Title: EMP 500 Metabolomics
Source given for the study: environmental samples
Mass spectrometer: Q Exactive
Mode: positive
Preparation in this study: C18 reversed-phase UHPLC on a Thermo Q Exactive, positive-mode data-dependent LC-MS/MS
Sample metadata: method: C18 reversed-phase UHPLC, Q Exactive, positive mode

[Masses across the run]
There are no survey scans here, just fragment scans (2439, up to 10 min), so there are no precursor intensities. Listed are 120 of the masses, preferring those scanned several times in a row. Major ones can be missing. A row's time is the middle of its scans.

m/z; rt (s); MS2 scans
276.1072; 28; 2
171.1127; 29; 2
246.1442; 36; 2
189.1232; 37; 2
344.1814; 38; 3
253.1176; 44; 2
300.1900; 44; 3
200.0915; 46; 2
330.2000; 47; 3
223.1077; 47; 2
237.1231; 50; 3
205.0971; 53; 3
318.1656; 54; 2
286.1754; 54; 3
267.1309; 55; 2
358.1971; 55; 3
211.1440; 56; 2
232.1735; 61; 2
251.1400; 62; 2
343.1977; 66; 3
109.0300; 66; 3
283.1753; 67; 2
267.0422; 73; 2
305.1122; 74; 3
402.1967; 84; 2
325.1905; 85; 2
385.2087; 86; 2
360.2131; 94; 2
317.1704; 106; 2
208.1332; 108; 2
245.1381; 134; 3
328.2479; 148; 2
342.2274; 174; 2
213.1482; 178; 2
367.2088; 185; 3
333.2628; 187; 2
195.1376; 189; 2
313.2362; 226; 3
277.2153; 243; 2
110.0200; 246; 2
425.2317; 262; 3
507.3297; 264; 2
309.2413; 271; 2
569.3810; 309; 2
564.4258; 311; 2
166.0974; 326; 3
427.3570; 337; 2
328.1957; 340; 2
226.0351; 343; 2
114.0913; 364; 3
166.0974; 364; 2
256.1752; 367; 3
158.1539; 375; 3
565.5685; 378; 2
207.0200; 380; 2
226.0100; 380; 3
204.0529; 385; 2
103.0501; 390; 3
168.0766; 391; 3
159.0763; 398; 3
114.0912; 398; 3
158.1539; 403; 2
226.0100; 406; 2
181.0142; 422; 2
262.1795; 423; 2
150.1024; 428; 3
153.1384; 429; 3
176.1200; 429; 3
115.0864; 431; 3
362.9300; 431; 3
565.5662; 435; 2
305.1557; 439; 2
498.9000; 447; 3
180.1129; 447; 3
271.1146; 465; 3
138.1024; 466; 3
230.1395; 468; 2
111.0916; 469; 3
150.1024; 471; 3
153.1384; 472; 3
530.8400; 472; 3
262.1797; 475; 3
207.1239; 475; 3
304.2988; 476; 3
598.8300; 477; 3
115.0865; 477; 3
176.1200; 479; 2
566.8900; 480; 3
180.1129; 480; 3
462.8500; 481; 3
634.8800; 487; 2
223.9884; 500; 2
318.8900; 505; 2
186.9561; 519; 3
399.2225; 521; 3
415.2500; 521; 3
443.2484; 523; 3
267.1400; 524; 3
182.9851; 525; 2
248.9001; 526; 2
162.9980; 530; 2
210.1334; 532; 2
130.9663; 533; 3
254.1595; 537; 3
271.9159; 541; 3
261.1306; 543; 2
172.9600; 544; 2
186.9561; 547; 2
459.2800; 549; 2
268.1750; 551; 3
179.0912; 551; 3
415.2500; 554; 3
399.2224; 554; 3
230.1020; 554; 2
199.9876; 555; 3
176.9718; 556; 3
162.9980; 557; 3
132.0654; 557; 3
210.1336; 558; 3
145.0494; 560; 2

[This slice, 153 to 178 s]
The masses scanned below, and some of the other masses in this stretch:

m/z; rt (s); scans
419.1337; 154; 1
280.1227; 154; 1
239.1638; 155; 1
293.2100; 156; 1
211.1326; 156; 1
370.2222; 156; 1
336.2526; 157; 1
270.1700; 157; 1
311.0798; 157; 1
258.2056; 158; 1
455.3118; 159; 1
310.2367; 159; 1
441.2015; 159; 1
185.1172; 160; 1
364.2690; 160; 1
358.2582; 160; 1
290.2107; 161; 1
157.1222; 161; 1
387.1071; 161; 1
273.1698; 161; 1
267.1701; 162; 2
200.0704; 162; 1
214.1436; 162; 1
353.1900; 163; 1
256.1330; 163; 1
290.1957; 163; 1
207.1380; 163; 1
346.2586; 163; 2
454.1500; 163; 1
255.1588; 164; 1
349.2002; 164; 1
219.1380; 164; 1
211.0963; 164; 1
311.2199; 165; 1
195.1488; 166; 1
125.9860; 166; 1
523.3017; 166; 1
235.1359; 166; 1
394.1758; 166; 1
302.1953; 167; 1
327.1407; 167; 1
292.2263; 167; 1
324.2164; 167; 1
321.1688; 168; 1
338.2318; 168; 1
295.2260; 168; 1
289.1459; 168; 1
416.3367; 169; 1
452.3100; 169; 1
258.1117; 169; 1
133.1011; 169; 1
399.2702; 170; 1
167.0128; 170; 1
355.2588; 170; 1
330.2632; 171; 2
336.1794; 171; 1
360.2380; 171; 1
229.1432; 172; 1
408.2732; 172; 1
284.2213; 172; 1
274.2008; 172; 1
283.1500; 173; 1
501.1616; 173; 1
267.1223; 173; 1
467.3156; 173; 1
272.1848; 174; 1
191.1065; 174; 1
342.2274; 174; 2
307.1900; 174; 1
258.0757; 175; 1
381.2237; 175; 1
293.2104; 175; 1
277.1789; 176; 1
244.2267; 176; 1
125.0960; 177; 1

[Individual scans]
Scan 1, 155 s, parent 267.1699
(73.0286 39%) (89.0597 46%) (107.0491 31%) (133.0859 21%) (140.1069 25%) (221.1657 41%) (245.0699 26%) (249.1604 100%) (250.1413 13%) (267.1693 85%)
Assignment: Composition C14H23N2O3+; not identified further.
Peak assignments:
267.1693 C14H23N2O3+ precursor
249.1604 C14H21N2O2+ (H2O lost)
221.1657 C13H21N2O+ (CH2O2 lost)
140.1069 C8H14NO+ (C6H9NO2 lost)
107.0491 C7H7O+ (C7H16N2O2 lost)
73.0286 C3H5O2+ (C11H18N2O lost)

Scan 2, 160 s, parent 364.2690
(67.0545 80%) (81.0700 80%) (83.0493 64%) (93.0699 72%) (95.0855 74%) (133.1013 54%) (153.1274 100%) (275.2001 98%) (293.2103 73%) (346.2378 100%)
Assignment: Likely formula C18H34O6 ([M+NH4]+, ion C18H38NO6+).
Peak assignments:
293.2103 C18H29O3+
275.2001 C18H27O2+
153.1274 C10H17O+
133.1013 C10H13+
95.0855 C7H11+
93.0699 C7H9+
83.0493 C5H7O+
81.0700 C6H9+
67.0545 C5H7+

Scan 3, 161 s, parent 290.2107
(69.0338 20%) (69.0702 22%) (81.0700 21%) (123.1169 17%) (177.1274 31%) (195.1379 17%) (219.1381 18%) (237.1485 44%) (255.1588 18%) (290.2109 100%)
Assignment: Ion formula probably C18H28NO2+.
Peak assignments:
290.2109 C18H28NO2+ precursor
219.1381 C14H19O2+ (C4H9N lost)
195.1379 C12H19O2+ (C6H9N lost)
177.1274 C12H17O+ (C6H11NO lost)
123.1169 C9H15+ (C9H13NO2 lost)
81.0700 C6H9+
69.0702 C5H9+
69.0338 C4H5O+

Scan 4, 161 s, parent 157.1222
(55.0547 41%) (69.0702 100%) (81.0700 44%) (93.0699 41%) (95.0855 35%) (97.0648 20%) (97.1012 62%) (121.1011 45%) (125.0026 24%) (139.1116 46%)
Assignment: Tentatively Delta-nonalactone, CCCCC1CCCC(=O)O1 or a related isomer (C9H16O2, [M+H]+). Likely class: Lactones.
Peak assignments:
139.1116 C9H15O+ (H2O lost)
121.1011 C9H13+ (2 H2O lost)
97.1012 C7H13+ (C2H4O2 lost)
97.0648 C6H9O+ (C3H8O lost)
95.0855 C7H11+ (C2H6O2 lost)
93.0699 C7H9+
81.0700 C6H9+ (C3H8O2 lost)
69.0702 C5H9+ (C4H8O2 lost)
55.0547 C4H7+ (C5H10O2 lost)
Structure candidates for C9H16O2 [M+H]+, most likely first:
Delta-nonalactone, CCCCC1CCCC(=O)O1, p=28%
-Nonanolactone, CCCCCC1CCC(=O)O1, p=14%
3-Methyl-4-octanolide, CCCCC1OC(=O)CC1C, p=5%
4-Hydroxynonenal, CCCCCC(O)C=CC=O, p=3%
not listed, p=50%

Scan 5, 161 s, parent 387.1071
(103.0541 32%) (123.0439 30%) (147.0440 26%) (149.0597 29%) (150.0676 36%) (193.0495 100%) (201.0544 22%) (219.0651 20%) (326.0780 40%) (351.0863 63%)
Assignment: Likely formula C20H18O8 ([M+H]+, ion C20H19O8+).
Peak assignments:
351.0863 C20H15O6+ (2 H2O lost)
326.0780 C18H14O6+•
219.0651 C12H11O4+ (C8H8O4 lost)
201.0544 C12H9O3+ (C8H10O5 lost)
193.0495 C10H9O4+ (C10H10O4 lost)
150.0676 C9H10O2+•
149.0597 C9H9O2+
147.0440 C9H7O2+
123.0439 C7H7O2+
103.0541 C8H7+
Structure candidates for C20H18O8 [M+H]+, most likely first:
DCA-CC, COc1cc(C2Oc3c(OC)cc(C=CC(=O)O)cc3C2C(=O)O)ccc1O, p=9%
COc1cc(C=CC(=O)O)ccc1Oc1cc(C=CC(=O)O)cc(OC)c1O, p=4%
not listed, p=87%

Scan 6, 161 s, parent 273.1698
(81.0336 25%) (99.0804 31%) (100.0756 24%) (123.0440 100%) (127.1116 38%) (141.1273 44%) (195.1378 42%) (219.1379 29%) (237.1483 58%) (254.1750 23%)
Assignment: Likely formula C14H24O5 ([M+H]+, ion C14H25O5+).
Peak assignments:
237.1483 C14H21O3+ (2 H2O lost)
219.1379 C14H19O2+ (3 H2O lost)
195.1378 C12H19O2+ (C2H6O3 lost)
141.1273 C9H17O+ (C5H8O4 lost)
127.1116 C8H15O+ (C6H10O4 lost)
123.0440 C7H7O2+
99.0804 C6H11O+ (C8H14O4 lost)
81.0336 C5H5O+ (C9H20O4 lost)

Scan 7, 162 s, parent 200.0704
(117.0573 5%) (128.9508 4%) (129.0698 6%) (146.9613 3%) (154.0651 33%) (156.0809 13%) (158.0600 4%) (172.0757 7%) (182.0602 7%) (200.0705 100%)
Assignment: Composition C12H10NO2+; not identified further. Likely class: Indoles and derivatives.
Peak assignments:
200.0705 C12H10NO2+ precursor
182.0602 C12H8NO+ (H2O lost)
172.0757 C11H10NO+ (CO lost)
158.0600 C10H8NO+ (C2H2O lost)
156.0809 C11H10N+ (CO2 lost)
154.0651 C11H8N+ (CH2O2 lost)
129.0698 C10H9+ (C2HNO2 lost)
117.0573 C8H7N+•

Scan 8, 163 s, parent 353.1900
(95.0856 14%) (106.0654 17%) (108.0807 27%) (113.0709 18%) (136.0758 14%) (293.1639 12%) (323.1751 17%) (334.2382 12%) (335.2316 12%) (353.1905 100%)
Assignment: Small ions: 136.0758 C8H10NO+, 113.0709 C5H9N2O+, 108.0807 C7H10N+, 106.0654 C7H8N+, 95.0856 C7H11+. Formula: undetermined. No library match.

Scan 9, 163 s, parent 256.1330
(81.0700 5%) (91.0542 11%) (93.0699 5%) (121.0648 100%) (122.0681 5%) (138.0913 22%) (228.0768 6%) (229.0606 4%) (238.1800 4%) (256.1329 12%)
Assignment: Tentatively N-[2-(4-hydroxyphenyl)ethyl]-2-phenylacetamide, O=C(Cc1ccccc1)NCCc1ccc(O)cc1 (C16H17NO2, [M+H]+).
Peak assignments:
256.1329 C16H18NO2+ precursor
138.0913 C8H12NO+ (C8H6O lost)
121.0648 C8H9O+ (C8H9NO lost)
93.0699 C7H9+ (C9H9NO2 lost)
91.0542 C7H7+ (C9H11NO2 lost)
81.0700 C6H9+ (C10H9NO2 lost)
Structure candidates for C16H17NO2 [M+H]+, most likely first:
N-[2-(4-hydroxyphenyl)ethyl]-2-phenylacetamide, O=C(Cc1ccccc1)NCCc1ccc(O)cc1, p=63%
not listed, p=37%

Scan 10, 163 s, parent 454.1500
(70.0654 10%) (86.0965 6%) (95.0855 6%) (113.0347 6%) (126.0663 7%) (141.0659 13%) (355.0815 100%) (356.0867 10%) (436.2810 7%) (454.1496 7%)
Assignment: Small ions: 141.0659 C6H9N2O2+, 95.0855 C7H11+, 86.0965 C5H12N+, 70.0654 C4H8N+. Tentative formulas, best first: C25H20N5O4+ 0.39. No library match.

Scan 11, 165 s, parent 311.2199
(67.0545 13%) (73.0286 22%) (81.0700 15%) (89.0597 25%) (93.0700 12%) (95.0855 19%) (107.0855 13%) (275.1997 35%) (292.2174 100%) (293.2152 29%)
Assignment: Likely formula C18H32O5 ([M+H-H2O]+, ion C18H31O4+). A better scan would help confirm this.
Peak assignments:
275.1997 C18H27O2+ (2 H2O lost)
107.0855 C8H11+
95.0855 C7H11+
93.0700 C7H9+
81.0700 C6H9+
73.0286 C3H5O2+
67.0545 C5H7+

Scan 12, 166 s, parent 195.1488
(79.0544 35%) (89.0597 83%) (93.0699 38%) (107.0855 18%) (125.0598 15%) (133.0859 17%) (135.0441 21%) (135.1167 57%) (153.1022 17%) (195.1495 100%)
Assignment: Ion formula probably C11H19N2O+.
Peak assignments:
195.1495 C11H19N2O+ precursor
153.1022 C8H13N2O+ (C3H6 lost)
135.1167 C10H15+ (CH4N2O lost)
107.0855 C8H11+ (C3H8N2O lost)
93.0699 C7H9+ (C4H10N2O lost)
79.0544 C6H7+ (C5H12N2O lost)
Structure candidates for C11H18N2O [M+H]+, most likely first:
1-adamantylurea, NC(=O)NC12CC3CC(CC(C3)C1)C2, p=10%
4-propan-2-yl-3,5,6,7,8,8a-hexahydro-1H-quinazolin-2-one, CC(C)C1=C2CCCCC2NC(=O)N1, p=4%
not listed, p=86%

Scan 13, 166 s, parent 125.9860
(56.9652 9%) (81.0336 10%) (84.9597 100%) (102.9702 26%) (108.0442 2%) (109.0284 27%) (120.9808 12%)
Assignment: Likely calcium adduct ion: CaC3H4NO2+.

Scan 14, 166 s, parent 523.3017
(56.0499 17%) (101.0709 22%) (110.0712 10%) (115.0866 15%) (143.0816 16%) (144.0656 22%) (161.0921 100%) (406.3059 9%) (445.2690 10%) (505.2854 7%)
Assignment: Ion formula probably C27H43N2O8+. A better scan would help confirm this.
Peak assignments:
445.2690 C25H37N2O5+ (C2H6O3 lost)
161.0921 C6H13N2O3+
144.0656 C6H10NO3+
143.0816 C6H11N2O2+
115.0866 C5H11N2O+
101.0709 C4H9N2O+
56.0499 C3H6N+

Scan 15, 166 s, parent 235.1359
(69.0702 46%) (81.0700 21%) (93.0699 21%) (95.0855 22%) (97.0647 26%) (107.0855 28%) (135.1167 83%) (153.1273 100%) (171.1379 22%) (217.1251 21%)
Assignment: Likely formula C11H22O3S ([M+H]+, ion C11H23O3S+).
Peak assignments:
217.1251 C11H21O2S+ (H2O lost)
171.1379 C10H19O2+ (CH4OS lost)
153.1273 C10H17O+
135.1167 C10H15+
107.0855 C8H11+
97.0647 C6H9O+
95.0855 C7H11+
93.0699 C7H9+
81.0700 C6H9+
69.0702 C5H9+ (C6H14O3S lost)

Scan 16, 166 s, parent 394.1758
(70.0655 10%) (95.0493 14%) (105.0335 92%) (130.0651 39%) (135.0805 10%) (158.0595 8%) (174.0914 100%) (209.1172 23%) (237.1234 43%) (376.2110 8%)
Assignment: Likely formula C22H23N3O4 ([M+H]+, ion C22H24N3O4+).
Peak assignments:
237.1234 C12H17N2O3+ (C10H7NO lost)
209.1172 C12H17O3+ (C10H7N3O lost)
174.0914 C11H12NO+
158.0595 C10H8NO+
135.0805 C9H11O+
130.0651 C9H8N+
105.0335 C7H5O+
95.0493 C6H7O+
70.0655 C4H8N+
Structure candidates for C22H23N3O4 [M+H]+, most likely first:
O=C(Cc1c[nH]c2ccccc12)NC(CCCNC(=O)c1ccccc1)C(=O)O (in silico), p=12%
O=C(Cc1c[nH]c2ccccc12)NCCCC(NC(=O)c1ccccc1)C(=O)O (in silico), p=7%
not listed, p=81%

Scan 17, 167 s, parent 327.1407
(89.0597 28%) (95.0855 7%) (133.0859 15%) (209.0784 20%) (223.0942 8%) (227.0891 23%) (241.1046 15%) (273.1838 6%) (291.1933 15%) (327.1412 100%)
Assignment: Likely formula C14H24O7 ([M+Na]+, ion C14H24NaO7+).
Peak assignments:
327.1412 C14H24NaO7+ precursor
241.1046 C10H18NaO5+ (C4H6O2 lost)
227.0891 C9H16NaO5+ (C5H8O2 lost)
223.0942 C10H16NaO4+ (C4H8O3 lost)
209.0784 C9H14NaO4+ (C5H10O3 lost)
133.0859 C6H13O3+ (C8H11NaO4 lost)
95.0855 C7H11+
89.0597 C4H9O2+

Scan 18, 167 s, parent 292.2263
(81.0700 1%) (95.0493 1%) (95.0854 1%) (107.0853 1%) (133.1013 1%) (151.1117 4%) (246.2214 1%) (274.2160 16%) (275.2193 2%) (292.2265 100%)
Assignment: Composition C18H30NO2+; not identified further.
Peak assignments:
292.2265 C18H30NO2+ precursor
274.2160 C18H28NO+ (H2O lost)
246.2214 C17H28N+ (CH2O2 lost)
151.1117 C10H15O+ (C8H15NO lost)
133.1013 C10H13+ (C8H17NO2 lost)
107.0853 C8H11+ (C10H19NO2 lost)
95.0854 C7H11+ (C11H19NO2 lost)
95.0493 C6H7O+ (C12H23NO lost)
81.0700 C6H9+

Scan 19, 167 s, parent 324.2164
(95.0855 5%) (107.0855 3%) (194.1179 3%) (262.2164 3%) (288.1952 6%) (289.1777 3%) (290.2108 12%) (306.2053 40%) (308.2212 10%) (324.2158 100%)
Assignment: Composition C18H30NO4+; not identified further.
Peak assignments:
324.2158 C18H30NO4+ precursor
306.2053 C18H28NO3+ (H2O lost)
288.1952 C18H26NO2+ (2 H2O lost)
262.2164 C17H28NO+ (CH2O3 lost)
194.1179 C11H16NO2+ (C7H14O2 lost)
107.0855 C8H11+
95.0855 C7H11+

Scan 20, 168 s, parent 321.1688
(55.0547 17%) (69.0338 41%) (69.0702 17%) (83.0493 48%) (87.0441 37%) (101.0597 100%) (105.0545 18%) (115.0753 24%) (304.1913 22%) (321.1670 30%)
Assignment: Ion formula probably C18H25O5+.
Peak assignments:
321.1670 C18H25O5+ precursor
115.0753 C6H11O2+
105.0545 C4H9O3+
101.0597 C5H9O2+
87.0441 C4H7O2+
83.0493 C5H7O+
69.0702 C5H9+
69.0338 C4H5O+
55.0547 C4H7+

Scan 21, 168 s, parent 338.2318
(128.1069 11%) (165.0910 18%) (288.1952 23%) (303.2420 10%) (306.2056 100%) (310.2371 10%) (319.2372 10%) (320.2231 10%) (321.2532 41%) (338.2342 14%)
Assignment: Composition C19H32NO4+; not identified further.
Peak assignments:
338.2342 C19H32NO4+ precursor
320.2231 C19H30NO3+ (H2O lost)
310.2371 C18H32NO3+ (CO lost)
306.2056 C18H28NO3+ (CH4O lost)
288.1952 C18H26NO2+
165.0910 C10H13O2+ (C9H19NO2 lost)
128.1069 C7H14NO+

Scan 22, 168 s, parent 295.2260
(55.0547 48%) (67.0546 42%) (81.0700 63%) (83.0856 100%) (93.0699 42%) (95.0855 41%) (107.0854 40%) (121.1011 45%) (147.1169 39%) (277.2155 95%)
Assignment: Composition C18H31O3+; not identified further.
Peak assignments:
277.2155 C18H29O2+ (H2O lost)
147.1169 C11H15+ (C7H16O3 lost)
121.1011 C9H13+ (C9H18O3 lost)
107.0854 C8H11+ (C10H20O3 lost)
95.0855 C7H11+
93.0699 C7H9+
83.0856 C6H11+
81.0700 C6H9+
67.0546 C5H7+
55.0547 C4H7+

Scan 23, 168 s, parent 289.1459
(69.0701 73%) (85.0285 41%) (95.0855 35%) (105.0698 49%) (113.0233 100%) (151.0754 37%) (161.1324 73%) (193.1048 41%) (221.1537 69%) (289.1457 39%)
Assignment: Tentative formulas, best first: C14H25O4S+ 0.86. The first would be C14H24O4S as [M+H]+. If C14H25O4S+: fragment formulas: 221.1537 C14H21O2+, 193.1048 C12H17S+, 161.1324 C12H17+, 151.0754 C9H11O2+, 113.0233 C5H5O3+, 105.0698 C8H9+, 95.0855 C7H11+, 85.0285 C4H5O2+, 69.0701 C5H9+. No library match.

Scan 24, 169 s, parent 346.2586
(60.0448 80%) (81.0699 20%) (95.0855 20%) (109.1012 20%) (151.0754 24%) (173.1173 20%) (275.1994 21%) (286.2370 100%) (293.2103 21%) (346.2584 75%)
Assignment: Comes out with scan 11, and the two masses fit one molecule, C18H32O5, as [M+H-H2O]+ there and [M+NH4]+ here. That would make the ion C18H36NO5+.
Peak assignments:
346.2584 C18H36NO5+ precursor
293.2103 C18H29O3+ (2 H2O + NH3 lost)
286.2370 C16H32NO3+ (C2H4O2 lost)
275.1994 C18H27O2+
173.1173 C9H17O3+ (C9H19NO2 lost)
151.0754 C9H11O2+
109.1012 C8H13+
95.0855 C7H11+
81.0699 C6H9+
60.0448 C2H6NO+
Structure candidates for C18H35NO5 [M+H]+, most likely first:
CC1NC(CCC(O)CCCCCCC(O)CC(=O)O)CCC1O, p=5%
not listed, p=95%

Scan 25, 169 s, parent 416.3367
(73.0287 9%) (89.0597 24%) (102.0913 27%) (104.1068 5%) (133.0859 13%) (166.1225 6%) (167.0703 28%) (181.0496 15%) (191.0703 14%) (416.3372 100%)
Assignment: Ion formula probably C23H46NO5+.
Peak assignments:
416.3372 C23H46NO5+ precursor
167.0703 C9H11O3+
166.1225 C10H16NO+
104.1068 C5H14NO+
102.0913 C5H12NO+
73.0287 C3H5O2+
Structure candidates for C23H45NO5 [M+H]+, most likely first:
16-undec-10-enyl-1,4,7,10,13-pentaoxa-16-azacyclooctadecane, C=CCCCCCCCCCN1CCOCCOCCOCCOCCOCC1, p=14%
not listed, p=86%

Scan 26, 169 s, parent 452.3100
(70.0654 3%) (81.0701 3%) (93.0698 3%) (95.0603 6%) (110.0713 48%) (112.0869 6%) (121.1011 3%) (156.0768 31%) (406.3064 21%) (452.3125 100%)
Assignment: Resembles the [M+H-H2O]+ spectrum of His-CA (CC(CCC(=O)NC(Cc1c[nH]cn1)C(=O)O)C1CCC2C3C(O)CC4CC(O)CCC4(C)C3CC(O)C12C, m/z 528.3432); the precursor differs by -C6H4. Ion formula C24H42N3O5+. The scaffold is a hypothesis.
Peak assignments:
452.3125 C24H42N3O5+ precursor
156.0768 C6H10N3O2+
121.1011 C9H13+
112.0869 C5H10N3+
110.0713 C5H8N3+
95.0603 C5H7N2+
93.0698 C7H9+
81.0701 C6H9+

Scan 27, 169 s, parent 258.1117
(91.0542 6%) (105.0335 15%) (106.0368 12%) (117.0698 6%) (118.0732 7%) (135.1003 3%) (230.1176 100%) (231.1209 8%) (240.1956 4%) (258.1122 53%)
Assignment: Likely formula C15H15NO3 ([M+H]+, ion C15H16NO3+).
Peak assignments:
258.1122 C15H16NO3+ precursor
230.1176 C14H16NO2+ (CO lost)
117.0698 C9H9+ (C6H7NO3 lost)
105.0335 C7H5O+ (C8H11NO2 lost)
91.0542 C7H7+ (C8H9NO3 lost)

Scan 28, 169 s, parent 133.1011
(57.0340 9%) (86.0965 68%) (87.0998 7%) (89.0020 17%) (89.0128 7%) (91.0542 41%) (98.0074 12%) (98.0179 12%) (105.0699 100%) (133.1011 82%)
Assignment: Precursor loses C2H4 to 105.0699, C3H6 to 91.0542. Small ions: 105.0699 C8H9+, 91.0542 C7H7+. Formula: undetermined. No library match.

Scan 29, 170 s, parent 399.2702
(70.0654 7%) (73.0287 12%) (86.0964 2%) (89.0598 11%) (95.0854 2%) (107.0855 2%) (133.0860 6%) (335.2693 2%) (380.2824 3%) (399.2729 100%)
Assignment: Small ions: 107.0855 C8H11+, 95.0854 C7H11+, 89.0598 C4H9O2+, 86.0964 C5H12N+, 73.0287 C3H5O2+, 70.0654 C4H8N+. Formula: undetermined. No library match.

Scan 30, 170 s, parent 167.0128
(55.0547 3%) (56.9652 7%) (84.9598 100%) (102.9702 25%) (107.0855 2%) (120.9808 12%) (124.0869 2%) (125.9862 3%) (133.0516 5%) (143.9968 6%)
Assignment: Likely inorganic or metal-containing ion.

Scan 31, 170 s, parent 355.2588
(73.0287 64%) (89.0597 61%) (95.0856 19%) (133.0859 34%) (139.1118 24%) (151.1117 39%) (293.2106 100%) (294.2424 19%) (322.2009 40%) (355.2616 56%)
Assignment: Ion formula probably C19H35N2O4+.
Peak assignments:
355.2616 C19H35N2O4+ precursor
294.2424 C18H32NO2+ (CH3NO2 lost)
293.2106 C18H29O3+ (CH6N2O lost)
151.1117 C10H15O+
139.1118 C9H15O+
95.0856 C7H11+
73.0287 C3H5O2+

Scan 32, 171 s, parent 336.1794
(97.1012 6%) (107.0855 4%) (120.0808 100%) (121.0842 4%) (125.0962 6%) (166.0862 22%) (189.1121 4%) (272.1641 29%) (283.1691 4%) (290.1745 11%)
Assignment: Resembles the [M+H]+ spectrum of 3-hydroxynonanoyl phenylalanine (CCCCCCC(O)CC(=O)NC(Cc1ccccc1)C(=O)O, m/z 322.2013); the precursor differs by +O -H2. Formula C18H25NO5, [M+H]+. The scaffold is a hypothesis.
Peak assignments:
290.1745 C17H24NO3+ (CH2O2 lost)
272.1641 C17H22NO2+ (CH2O2 + H2O lost)
166.0862 C9H12NO2+ (C9H14O3 lost)
125.0962 C8H13O+
120.0808 C8H10N+
97.1012 C7H13+

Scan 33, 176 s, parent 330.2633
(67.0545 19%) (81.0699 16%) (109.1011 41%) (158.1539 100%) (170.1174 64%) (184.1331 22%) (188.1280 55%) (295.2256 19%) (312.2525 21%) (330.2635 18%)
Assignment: Likely formula C18H35NO4 ([M+H]+, ion C18H36NO4+).
Peak assignments:
330.2635 C18H36NO4+ precursor
312.2525 C18H34NO3+ (H2O lost)
295.2256 C18H31O3+ (H2O + NH3 lost)
188.1280 C9H18NO3+ (C9H18O lost)
184.1331 C10H18NO2+ (C8H18O2 lost)
170.1174 C9H16NO2+ (C9H20O2 lost)
158.1539 C9H20NO+ (C9H16O3 lost)
109.1011 C8H13+
81.0699 C6H9+
67.0545 C5H7+

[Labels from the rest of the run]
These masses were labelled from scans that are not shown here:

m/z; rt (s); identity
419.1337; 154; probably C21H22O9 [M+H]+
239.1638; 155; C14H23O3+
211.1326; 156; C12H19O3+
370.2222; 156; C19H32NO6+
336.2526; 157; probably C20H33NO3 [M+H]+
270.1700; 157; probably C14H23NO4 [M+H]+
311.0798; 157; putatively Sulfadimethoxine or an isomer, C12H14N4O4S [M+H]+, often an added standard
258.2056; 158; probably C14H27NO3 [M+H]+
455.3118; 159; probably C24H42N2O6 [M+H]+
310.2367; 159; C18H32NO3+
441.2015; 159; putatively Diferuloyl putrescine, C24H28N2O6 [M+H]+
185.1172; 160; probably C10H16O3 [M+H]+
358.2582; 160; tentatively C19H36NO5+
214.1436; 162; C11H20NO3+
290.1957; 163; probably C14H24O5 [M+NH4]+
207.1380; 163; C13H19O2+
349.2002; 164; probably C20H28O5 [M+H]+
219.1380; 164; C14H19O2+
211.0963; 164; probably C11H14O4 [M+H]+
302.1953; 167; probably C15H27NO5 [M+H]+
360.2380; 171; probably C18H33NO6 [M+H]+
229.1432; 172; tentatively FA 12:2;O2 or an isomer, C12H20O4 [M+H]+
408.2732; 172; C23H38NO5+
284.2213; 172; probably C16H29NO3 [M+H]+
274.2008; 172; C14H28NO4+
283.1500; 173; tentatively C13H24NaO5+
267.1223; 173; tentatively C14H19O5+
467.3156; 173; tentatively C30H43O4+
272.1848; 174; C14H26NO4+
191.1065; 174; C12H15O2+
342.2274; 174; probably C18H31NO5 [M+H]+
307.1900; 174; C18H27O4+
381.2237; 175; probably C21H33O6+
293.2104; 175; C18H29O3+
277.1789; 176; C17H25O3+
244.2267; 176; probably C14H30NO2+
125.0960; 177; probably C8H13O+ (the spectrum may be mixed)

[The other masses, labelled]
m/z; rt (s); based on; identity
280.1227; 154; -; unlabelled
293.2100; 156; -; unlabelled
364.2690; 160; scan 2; probably C18H34O6 [M+NH4]+
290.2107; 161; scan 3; tentatively C18H28NO2+
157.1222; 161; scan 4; tentatively Delta-nonalactone or an isomer, C9H16O2 [M+H]+
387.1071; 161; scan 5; probably C20H18O8 [M+H]+
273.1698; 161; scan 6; probably C14H24O5 [M+H]+
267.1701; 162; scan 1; C14H23N2O3+
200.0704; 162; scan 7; C12H10NO2+
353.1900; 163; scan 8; unlabelled
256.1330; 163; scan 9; tentatively N-[2-(4-hydroxyphenyl)ethyl]-2-phenylacetamide, C16H17NO2 [M+H]+
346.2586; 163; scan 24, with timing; probably [M+NH4]+ of the molecule that gives 311.2199 (C18H32O5)
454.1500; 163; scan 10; unlabelled
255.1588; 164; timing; probably [M+H-H2O]+ of the molecule that gives 273.1698 (C14H24O5)
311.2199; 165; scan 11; probably C18H32O5 [M+H-H2O]+
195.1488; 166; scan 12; tentatively C11H19N2O+
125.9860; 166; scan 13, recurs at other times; probably a calcium adduct ion (perhaps background, or a peak's tail)
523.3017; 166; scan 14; tentatively C27H43N2O8+
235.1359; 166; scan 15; probably C11H22O3S [M+H]+
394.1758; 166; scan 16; probably C22H23N3O4 [M+H]+
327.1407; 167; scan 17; probably C14H24O7 [M+Na]+
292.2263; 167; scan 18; C18H30NO2+
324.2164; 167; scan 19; C18H30NO4+
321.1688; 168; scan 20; tentatively C18H25O5+
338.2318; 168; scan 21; C19H32NO4+
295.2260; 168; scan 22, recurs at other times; C18H31O3+ (perhaps background, or a peak's tail)
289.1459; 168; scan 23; unlabelled
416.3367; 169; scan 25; tentatively C23H46NO5+
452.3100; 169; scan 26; C24H42N3O5+
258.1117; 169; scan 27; probably C15H15NO3 [M+H]+
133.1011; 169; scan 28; unlabelled
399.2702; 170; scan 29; unlabelled
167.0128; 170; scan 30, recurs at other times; probably an inorganic or metal-containing ion (perhaps background, or a peak's tail)
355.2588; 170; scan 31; tentatively C19H35N2O4+
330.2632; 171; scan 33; probably C18H35NO4 [M+H]+
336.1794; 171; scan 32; probably C18H25NO5 [M+H]+
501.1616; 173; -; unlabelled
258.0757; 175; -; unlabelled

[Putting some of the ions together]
- At 161 s, 2 masses probably come from one molecule, C14H24O5: 273.1698 [M+H]+ and 255.1588 [M+H-H2O]+.
- At 165 s, 2 masses probably come from one molecule, C18H32O5: 311.2199 [M+H-H2O]+ and 346.2586 [M+NH4]+.